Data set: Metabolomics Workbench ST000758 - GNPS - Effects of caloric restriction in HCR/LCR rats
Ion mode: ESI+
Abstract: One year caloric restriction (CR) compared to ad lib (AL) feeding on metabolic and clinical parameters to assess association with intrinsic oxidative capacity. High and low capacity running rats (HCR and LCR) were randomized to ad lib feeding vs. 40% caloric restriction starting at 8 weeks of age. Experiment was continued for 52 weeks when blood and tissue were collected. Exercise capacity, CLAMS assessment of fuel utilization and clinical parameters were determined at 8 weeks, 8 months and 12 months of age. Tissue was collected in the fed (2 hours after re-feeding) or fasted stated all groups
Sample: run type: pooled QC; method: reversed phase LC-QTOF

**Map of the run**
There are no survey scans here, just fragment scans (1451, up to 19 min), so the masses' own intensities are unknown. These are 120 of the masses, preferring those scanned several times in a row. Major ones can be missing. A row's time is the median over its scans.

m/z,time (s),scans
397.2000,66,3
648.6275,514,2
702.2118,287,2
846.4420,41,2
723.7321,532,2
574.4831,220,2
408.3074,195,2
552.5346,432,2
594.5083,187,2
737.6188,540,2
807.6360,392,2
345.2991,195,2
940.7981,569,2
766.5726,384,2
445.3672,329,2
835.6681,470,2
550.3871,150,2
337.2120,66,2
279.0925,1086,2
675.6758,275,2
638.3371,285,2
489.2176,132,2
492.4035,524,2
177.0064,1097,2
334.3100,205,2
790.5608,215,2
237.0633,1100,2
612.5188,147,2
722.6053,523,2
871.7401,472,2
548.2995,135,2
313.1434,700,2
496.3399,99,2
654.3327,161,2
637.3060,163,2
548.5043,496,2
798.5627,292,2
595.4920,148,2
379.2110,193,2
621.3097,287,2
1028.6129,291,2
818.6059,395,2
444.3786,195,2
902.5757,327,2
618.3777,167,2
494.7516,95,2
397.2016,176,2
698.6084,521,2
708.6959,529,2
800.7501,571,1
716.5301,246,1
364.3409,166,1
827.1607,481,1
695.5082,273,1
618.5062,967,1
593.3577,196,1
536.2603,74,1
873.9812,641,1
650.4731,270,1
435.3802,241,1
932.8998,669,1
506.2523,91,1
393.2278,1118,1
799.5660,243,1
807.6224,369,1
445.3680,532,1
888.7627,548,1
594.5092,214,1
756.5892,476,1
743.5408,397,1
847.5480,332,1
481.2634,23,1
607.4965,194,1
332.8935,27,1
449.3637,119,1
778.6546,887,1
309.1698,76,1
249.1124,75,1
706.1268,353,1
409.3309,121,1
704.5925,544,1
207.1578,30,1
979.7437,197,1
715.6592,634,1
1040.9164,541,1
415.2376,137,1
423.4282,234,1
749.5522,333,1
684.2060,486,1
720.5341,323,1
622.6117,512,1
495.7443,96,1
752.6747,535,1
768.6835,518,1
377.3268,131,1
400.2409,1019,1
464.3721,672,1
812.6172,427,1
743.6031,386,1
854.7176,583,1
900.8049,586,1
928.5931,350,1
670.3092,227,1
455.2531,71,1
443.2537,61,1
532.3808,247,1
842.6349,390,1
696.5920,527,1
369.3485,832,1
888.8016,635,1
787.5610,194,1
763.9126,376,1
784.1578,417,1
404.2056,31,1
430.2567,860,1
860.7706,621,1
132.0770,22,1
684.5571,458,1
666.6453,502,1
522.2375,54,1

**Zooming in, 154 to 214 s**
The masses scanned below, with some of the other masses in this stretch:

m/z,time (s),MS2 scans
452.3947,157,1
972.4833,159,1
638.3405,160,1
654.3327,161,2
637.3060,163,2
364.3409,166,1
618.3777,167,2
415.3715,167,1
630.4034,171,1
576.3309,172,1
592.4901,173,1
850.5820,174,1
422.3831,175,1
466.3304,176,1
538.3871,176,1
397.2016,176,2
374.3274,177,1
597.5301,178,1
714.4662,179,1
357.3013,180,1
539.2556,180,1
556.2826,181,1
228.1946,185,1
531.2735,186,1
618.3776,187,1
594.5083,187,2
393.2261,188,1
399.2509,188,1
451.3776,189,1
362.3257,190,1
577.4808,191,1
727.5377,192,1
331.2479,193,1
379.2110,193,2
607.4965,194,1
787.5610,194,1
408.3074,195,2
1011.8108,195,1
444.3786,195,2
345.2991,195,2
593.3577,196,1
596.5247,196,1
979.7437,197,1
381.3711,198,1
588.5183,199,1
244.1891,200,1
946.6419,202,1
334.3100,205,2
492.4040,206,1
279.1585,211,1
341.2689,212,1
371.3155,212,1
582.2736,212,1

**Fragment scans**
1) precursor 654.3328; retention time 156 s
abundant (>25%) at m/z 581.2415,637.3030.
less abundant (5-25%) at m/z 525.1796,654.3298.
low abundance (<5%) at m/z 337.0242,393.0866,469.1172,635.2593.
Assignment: [M+NH4]+ of C33H50O8P2; best candidate, uncertain: CC(C)(C)c1ccc(OP2(=O)OCC3(CO2)COP(=O)(Oc2ccc(C(C)(C)C)cc2C(C)(C)C)OC3)c(C(C)(C)C)c1.
Assigned peaks: m/z 393.0866 C15H23O8P2+; m/z 525.1796 C25H35O8P2+; m/z 581.2415 C29H43O8P2+ (C4H11N lost); m/z 637.3030 C33H51O8P2+ (NH3 lost); m/z 654.3298 precursor
Candidates for C33H50O8P2 [M+NH4]+, with the chance of each: CC(C)(C)c1ccc(OP2(=O)OCC3(CO2)COP(=O)(Oc2ccc(C(C)(C)C)cc2C(C)(C)C)OC3)c(C(C)(C)C)c1: 63%; none of these: 37%

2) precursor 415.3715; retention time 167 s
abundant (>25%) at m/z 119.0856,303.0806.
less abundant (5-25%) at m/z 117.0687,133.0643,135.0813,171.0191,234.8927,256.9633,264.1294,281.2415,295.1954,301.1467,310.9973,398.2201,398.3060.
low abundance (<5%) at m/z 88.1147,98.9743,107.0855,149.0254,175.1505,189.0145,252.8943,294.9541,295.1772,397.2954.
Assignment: Small ions: 135.0813 C9H11O+, 119.0856 C9H11+.

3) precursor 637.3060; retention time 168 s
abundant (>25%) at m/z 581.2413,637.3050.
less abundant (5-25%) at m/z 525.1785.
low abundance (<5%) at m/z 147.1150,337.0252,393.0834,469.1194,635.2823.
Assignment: This mass peaks at the same time as that of scan 1, and together they fit one molecule, C33H50O8P2, as [M+NH4]+ there and [M+H]+ here. That would make the ion C33H51O8P2+.
Assigned peaks: m/z 469.1194 C21H27O8P2+; m/z 525.1785 C25H35O8P2+; m/z 581.2413 C29H43O8P2+ (C4H8 lost); m/z 637.3050 precursor

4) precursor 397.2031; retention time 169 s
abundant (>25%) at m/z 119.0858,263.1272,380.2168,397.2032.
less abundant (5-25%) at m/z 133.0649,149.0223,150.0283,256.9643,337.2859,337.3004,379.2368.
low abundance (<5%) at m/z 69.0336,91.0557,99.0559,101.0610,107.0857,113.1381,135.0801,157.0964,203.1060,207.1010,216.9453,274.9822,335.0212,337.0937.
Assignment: Likely formula C24H28O5 ([M+H]+, ion C24H29O5+). This scan alone may not settle the call.
Assigned peaks: m/z 119.0858 C9H11+; m/z 133.0649 C9H9O+; m/z 263.1272 C15H19O4+; m/z 397.2032 precursor

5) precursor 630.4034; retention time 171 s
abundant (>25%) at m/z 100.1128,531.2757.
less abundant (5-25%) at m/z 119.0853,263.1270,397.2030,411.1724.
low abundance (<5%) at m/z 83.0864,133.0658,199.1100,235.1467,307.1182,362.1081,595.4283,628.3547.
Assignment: Small ions: 119.0853 C9H11+, 100.1128 C6H14N+.

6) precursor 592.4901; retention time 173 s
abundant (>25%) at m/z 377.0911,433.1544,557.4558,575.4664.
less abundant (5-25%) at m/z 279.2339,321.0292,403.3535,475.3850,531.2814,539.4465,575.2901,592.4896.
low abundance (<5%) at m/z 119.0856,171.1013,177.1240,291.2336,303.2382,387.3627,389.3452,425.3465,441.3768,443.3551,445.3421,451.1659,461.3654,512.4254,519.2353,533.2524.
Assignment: Losses from the precursor: NH3 to 575.4664, H2O + NH3 to 557.4558.

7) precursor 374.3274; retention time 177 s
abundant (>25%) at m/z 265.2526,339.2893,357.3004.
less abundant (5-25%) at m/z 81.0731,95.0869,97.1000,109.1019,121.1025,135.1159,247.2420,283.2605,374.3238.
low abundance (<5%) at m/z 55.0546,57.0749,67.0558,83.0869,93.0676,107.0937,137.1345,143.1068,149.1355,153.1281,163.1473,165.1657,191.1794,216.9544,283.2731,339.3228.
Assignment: [M+NH4]+ of MG 18:1, C21H40O4.
Assigned peaks: m/z 109.1019 C8H13+; m/z 191.1794 C14H23+; m/z 247.2420 C18H31+; m/z 265.2526 C18H33O+; m/z 339.2893 C21H39O3+ (H2O + NH3 lost); m/z 357.3004 C21H41O4+ (NH3 lost); m/z 374.3238 precursor

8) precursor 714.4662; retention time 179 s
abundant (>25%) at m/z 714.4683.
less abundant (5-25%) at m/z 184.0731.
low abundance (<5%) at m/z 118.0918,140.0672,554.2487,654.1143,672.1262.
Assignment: Tentative composition C38H69NO9P+.
Assigned peaks: m/z 184.0731 C5H15NO4P+; m/z 714.4683 precursor

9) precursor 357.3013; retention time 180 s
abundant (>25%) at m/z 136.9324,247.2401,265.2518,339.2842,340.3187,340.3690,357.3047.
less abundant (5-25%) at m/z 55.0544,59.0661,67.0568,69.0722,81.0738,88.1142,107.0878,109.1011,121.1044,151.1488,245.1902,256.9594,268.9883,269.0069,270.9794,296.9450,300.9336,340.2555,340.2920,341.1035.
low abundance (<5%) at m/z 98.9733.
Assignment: Elutes with scan 7, and the two masses fit one molecule, C21H40O4, as [M+NH4]+ there and [M+H]+ here. Going by this scan only: Small ions: 151.1488 C11H19+, 109.1011 C8H13+, 55.0544 C4H7+.

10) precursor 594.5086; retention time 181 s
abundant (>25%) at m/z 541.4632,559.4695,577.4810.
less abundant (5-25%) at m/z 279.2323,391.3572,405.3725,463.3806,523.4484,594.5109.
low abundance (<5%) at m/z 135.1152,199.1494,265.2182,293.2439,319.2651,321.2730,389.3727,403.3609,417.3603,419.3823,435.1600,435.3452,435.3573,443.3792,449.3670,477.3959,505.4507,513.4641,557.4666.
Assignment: Likely formula C36H64O5 ([M+NH4]+, ion C36H68NO5+).

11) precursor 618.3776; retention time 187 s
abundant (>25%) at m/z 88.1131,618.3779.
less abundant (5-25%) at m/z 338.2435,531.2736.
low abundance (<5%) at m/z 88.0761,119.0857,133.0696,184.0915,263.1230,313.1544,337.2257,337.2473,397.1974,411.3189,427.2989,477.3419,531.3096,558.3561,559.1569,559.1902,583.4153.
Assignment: Small ions: 119.0857 C9H11+, 88.0761 C4H10NO+.

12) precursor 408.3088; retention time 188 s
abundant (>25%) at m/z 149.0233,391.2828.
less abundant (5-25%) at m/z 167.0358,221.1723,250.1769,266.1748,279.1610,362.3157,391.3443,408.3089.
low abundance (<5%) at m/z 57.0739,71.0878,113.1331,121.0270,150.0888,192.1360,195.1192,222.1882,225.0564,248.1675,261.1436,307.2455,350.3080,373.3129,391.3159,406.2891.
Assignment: Likely formula C24H38O4 ([M+NH4]+, ion C24H42NO4+). Class: Benzene and substituted derivatives.
Assigned peaks: m/z 113.1331 C8H17+; m/z 149.0233 C8H5O3+; m/z 266.1748 C15H24NO3+; m/z 279.1610 C16H23O4+; m/z 391.2828 C24H39O4+ (NH3 lost); m/z 408.3089 precursor

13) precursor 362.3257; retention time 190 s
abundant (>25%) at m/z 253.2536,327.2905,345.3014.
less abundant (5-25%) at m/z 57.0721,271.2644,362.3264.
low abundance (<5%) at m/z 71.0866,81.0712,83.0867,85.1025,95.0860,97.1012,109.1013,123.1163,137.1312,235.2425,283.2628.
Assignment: Likely the lipid MG 17:0 (C20H40O4, [M+NH4]+).
Assigned peaks: m/z 71.0866 C5H11+; m/z 95.0860 C7H11+; m/z 253.2536 C17H33O+; m/z 271.2644 C17H35O2+ (C3H9NO2 lost); m/z 327.2905 C20H39O3+ (H2O + NH3 lost); m/z 345.3014 C20H41O4+ (NH3 lost); m/z 362.3264 precursor

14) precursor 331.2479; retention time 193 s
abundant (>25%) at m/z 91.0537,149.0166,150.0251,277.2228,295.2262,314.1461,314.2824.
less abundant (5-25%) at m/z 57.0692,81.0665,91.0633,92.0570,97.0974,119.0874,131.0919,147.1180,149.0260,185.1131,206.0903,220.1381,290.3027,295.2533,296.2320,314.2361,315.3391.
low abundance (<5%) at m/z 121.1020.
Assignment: Losses from the precursor: 2 H2O to 295.2262. Small ions: 91.0537 C7H7+, 57.0692 C4H9+. Commonly read as 91.0537 (benzyl or tropylium), though other structures fit.

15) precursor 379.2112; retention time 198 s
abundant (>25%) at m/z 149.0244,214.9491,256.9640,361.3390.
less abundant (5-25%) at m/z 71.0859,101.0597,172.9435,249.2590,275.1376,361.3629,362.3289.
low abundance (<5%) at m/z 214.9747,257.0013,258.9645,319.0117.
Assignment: Tentative composition C21H31O6+. This scan alone may not settle the call.

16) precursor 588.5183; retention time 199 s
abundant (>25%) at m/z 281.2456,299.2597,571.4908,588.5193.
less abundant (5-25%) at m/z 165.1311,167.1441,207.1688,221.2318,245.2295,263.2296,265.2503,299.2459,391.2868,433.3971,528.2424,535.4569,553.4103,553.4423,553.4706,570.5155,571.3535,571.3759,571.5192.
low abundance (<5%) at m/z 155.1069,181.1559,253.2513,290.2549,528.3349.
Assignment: Tentative composition C34H70NO6+.

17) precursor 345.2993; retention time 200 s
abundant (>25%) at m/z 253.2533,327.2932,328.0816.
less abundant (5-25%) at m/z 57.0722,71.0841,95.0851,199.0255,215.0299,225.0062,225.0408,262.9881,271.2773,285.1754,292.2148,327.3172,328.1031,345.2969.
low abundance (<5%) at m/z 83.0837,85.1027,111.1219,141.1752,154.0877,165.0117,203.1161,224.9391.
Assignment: Elutes with scan 13, and together they fit one molecule, C20H40O4, as [M+NH4]+ there and [M+H]+ here. The ion is then C20H41O4+.

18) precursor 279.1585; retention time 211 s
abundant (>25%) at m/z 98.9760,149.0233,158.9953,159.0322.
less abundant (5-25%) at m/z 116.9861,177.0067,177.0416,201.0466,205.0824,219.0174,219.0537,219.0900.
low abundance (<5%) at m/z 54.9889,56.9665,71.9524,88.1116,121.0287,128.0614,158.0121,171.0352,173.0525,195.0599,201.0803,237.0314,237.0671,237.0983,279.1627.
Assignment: Probably not a sample metabolite as such: calcium adduct ion, CaC10H27N2O4+.

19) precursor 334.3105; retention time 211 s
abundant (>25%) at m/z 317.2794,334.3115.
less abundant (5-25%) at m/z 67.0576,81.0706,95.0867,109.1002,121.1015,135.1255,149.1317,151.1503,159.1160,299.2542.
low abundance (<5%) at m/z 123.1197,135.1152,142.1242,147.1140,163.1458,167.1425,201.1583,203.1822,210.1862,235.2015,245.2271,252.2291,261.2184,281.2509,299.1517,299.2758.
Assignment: Composition C22H40NO+; not identified further.

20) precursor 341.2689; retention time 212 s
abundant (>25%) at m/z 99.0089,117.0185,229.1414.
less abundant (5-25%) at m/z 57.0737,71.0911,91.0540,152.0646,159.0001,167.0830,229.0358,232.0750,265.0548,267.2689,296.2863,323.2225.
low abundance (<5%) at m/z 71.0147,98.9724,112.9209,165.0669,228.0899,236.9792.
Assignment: Tentative composition C20H37O4+. Another ion of the same compound would help confirm this.

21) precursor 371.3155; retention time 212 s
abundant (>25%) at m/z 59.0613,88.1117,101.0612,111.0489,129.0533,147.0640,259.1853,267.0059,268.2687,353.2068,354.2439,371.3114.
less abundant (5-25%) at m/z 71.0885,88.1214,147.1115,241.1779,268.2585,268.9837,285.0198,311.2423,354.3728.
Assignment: Small ions: 88.1117 C5H14N+, 59.0613 C2H7N2+.

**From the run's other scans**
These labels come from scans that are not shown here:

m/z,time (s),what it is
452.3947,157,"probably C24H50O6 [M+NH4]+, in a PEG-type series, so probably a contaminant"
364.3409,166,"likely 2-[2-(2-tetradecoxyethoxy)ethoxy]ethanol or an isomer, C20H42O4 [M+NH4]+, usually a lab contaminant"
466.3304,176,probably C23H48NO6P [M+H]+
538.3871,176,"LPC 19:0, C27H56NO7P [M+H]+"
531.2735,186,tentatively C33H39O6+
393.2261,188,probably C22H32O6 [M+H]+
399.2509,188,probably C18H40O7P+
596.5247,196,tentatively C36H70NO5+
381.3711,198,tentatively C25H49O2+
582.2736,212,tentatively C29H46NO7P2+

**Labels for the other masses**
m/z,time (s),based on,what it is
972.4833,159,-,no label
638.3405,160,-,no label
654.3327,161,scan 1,"tentatively CC(C)(C)c1ccc(OP2(=O)OCC3(CO2)COP(=O)(Oc2ccc(C(C)(C)C)cc2C(C)(C)C)OC3)c(C(C)(C)C)c1, C33H50O8P2 [M+NH4]+, usually a lab contaminant"
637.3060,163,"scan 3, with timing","probably [M+H]+ of the molecule that gives 654.3327 (C33H50O8P2), usually a lab contaminant"
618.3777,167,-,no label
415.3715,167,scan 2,no label
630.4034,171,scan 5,no label
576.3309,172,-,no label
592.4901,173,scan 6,no label
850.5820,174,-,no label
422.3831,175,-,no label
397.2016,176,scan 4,probably C24H28O5 [M+H]+
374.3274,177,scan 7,"MG 18:1, C21H40O4 [M+NH4]+"
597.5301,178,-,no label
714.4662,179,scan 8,tentatively C38H69NO9P+
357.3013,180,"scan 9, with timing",probably [M+H]+ of the molecule that gives 374.3274 (MG 18:1)
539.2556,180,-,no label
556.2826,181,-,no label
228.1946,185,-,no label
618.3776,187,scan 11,no label
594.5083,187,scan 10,probably C36H64O5 [M+NH4]+
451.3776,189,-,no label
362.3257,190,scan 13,"likely MG 17:0, C20H40O4 [M+NH4]+"
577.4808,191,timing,probably [M+H]+ of the molecule that gives 594.5083 (C36H64O5)
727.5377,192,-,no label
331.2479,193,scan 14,no label
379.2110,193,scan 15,tentatively C21H31O6+
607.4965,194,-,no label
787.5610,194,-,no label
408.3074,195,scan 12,probably C24H38O4 [M+NH4]+
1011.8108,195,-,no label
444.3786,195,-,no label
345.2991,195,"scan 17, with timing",probably [M+H]+ of the molecule that gives 362.3257 (likely MG 17:0)
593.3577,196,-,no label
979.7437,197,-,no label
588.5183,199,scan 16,tentatively C34H70NO6+
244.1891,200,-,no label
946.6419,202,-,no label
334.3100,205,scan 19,probably C22H40NO+
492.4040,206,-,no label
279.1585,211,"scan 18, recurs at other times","probably a calcium adduct ion (perhaps background, or a peak's tail)"
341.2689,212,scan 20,tentatively C20H37O4+
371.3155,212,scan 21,no label

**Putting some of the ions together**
- At 161 s, 2 masses probably come from one molecule, tentatively CC(C)(C)c1ccc(OP2(=O)OCC3(CO2)COP(=O)(Oc2ccc(C(C)(C)C)cc2C(C)(C)C)OC3)c(C(C)(C)C)c1 (C33H50O8P2), usually a lab contaminant: 654.3327 [M+NH4]+ and 637.3060 [M+H]+.
- At 177 s, 2 masses probably come from one molecule, MG 18:1 (C21H40O4): 374.3274 [M+NH4]+ and 357.3013 [M+H]+.
- At 187 s, 2 masses probably come from one molecule, C36H64O5: 594.5083 [M+NH4]+ and 577.4808 [M+H]+.
- At 190 s, 2 masses probably come from one molecule, likely MG 17:0 (C20H40O4): 362.3257 [M+NH4]+ and 345.2991 [M+H]+.